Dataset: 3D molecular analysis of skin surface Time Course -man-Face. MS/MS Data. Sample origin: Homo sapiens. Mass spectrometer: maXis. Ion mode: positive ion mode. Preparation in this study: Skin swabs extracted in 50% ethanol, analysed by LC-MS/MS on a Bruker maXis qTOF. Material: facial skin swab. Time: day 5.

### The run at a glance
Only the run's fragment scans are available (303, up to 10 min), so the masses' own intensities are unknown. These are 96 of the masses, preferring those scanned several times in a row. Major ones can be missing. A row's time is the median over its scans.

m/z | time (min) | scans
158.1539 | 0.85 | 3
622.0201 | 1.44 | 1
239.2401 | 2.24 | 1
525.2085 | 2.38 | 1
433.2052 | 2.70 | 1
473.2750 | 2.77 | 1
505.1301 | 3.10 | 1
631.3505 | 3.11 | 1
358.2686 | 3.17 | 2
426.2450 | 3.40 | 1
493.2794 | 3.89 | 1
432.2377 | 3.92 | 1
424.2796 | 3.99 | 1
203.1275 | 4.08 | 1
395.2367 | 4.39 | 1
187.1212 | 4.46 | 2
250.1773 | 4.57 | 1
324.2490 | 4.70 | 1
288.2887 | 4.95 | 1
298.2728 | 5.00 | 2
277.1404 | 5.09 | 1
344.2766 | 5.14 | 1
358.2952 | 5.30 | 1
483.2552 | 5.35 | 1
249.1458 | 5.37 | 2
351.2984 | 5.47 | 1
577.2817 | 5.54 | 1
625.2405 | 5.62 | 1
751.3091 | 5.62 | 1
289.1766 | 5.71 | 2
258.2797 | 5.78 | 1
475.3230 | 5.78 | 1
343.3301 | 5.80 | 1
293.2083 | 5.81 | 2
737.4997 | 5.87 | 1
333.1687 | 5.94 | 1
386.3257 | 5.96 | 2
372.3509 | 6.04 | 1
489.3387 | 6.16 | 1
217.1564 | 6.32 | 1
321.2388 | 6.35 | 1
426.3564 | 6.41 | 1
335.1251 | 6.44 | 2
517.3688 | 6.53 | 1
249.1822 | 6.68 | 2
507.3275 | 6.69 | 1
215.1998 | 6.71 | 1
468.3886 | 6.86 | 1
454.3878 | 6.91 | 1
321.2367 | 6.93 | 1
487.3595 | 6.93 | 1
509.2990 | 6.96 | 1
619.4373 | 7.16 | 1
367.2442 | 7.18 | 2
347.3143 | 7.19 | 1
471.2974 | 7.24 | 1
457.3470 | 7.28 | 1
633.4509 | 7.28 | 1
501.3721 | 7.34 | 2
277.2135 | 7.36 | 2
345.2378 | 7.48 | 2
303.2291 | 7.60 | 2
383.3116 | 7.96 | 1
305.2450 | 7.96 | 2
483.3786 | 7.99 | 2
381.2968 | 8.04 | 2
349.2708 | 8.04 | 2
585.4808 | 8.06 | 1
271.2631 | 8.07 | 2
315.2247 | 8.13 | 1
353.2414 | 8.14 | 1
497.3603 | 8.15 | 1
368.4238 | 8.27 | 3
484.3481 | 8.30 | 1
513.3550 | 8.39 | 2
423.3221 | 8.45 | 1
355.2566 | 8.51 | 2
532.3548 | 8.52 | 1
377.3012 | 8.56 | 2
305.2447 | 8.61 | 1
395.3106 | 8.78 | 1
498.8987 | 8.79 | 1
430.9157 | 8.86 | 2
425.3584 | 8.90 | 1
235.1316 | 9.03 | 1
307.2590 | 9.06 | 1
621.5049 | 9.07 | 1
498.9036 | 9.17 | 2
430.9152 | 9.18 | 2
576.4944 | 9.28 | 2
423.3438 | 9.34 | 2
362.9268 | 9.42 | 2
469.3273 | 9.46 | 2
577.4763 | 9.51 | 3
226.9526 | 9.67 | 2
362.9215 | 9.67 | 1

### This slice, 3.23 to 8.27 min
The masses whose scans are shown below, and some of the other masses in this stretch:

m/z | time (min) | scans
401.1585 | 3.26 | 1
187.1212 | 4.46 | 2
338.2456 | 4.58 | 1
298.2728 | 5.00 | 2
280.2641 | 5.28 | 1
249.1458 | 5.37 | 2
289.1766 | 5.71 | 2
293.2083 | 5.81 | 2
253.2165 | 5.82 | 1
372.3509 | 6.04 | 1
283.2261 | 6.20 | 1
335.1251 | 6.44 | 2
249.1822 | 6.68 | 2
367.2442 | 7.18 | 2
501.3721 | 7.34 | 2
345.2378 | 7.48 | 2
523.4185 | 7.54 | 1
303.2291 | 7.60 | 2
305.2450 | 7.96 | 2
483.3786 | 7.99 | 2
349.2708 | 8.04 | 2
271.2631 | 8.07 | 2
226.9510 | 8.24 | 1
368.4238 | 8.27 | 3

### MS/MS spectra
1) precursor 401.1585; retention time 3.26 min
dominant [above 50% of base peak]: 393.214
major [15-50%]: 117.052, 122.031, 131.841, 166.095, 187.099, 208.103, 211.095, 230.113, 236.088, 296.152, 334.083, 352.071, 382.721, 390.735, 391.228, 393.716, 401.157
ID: Ion formula probably C22H25O7+. The call may need more than this one scan. Some main peaks are unassigned, so the spectrum may be mixed.

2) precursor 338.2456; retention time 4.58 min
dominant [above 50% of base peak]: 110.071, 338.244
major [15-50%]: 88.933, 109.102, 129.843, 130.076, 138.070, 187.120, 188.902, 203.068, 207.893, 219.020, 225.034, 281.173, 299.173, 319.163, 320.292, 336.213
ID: Ion formula probably C18H32N3O3+. This scan alone may not settle the call. Some main peaks are unassigned, so the spectrum may be mixed.

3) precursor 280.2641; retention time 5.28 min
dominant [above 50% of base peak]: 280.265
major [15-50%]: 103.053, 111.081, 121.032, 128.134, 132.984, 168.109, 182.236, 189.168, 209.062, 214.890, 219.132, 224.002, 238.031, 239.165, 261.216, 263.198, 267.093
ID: Ion formula probably C18H34NO+. Another ion of the same compound would help confirm this. Some main peaks are unassigned, so the spectrum may be mixed.

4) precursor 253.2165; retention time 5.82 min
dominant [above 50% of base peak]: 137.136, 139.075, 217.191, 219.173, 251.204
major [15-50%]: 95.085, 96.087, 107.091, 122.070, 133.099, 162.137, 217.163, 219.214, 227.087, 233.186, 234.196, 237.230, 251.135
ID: Ion formula probably C16H29O2+. Some main peaks are unassigned, so the spectrum may be mixed.

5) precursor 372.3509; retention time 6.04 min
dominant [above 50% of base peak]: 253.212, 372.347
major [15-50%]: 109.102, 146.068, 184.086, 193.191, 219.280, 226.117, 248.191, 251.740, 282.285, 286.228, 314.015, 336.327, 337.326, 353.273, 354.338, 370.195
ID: Ion formula probably C22H46NO3+. This scan alone may not settle the call. Some main peaks are unassigned, so the spectrum may be mixed.

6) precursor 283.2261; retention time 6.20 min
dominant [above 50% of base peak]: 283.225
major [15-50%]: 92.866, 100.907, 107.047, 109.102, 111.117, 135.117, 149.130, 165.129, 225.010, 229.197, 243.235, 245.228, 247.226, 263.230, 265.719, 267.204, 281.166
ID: Ion formula probably C17H31O3+. Another ion of the same compound would help confirm this. Some main peaks are unassigned, so the spectrum may be mixed.

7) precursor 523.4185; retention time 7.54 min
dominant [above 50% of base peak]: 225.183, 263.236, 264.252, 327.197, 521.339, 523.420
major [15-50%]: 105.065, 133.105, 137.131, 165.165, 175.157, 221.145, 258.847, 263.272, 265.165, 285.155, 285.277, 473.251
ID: Ion formula probably C28H59O8+. Another ion of the same compound would help confirm this.

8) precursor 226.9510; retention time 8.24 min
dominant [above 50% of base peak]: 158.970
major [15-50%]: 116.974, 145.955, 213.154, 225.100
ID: Likely salt cluster ion. (p = 0.65)

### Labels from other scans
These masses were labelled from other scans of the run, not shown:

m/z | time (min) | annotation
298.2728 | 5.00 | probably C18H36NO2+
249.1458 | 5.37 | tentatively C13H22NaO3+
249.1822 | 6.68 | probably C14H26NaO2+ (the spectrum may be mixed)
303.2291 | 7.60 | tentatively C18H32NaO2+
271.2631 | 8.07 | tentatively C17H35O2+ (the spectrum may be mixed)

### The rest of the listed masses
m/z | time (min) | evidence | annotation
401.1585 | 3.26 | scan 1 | tentatively C22H25O7+ (the spectrum may be mixed)
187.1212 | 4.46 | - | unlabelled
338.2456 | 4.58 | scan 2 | tentatively C18H32N3O3+ (the spectrum may be mixed)
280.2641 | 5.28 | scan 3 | tentatively C18H34NO+ (the spectrum may be mixed)
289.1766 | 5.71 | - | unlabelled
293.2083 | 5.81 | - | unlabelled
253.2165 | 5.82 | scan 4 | tentatively C16H29O2+ (the spectrum may be mixed)
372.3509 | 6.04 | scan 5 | tentatively C22H46NO3+ (the spectrum may be mixed)
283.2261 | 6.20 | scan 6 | tentatively C17H31O3+ (the spectrum may be mixed)
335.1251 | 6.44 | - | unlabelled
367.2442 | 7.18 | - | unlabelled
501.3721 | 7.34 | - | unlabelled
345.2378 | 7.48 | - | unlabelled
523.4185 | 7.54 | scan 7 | tentatively C28H59O8+
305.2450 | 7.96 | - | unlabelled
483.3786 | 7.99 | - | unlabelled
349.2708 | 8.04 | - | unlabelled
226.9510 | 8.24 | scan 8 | probably a salt cluster ion
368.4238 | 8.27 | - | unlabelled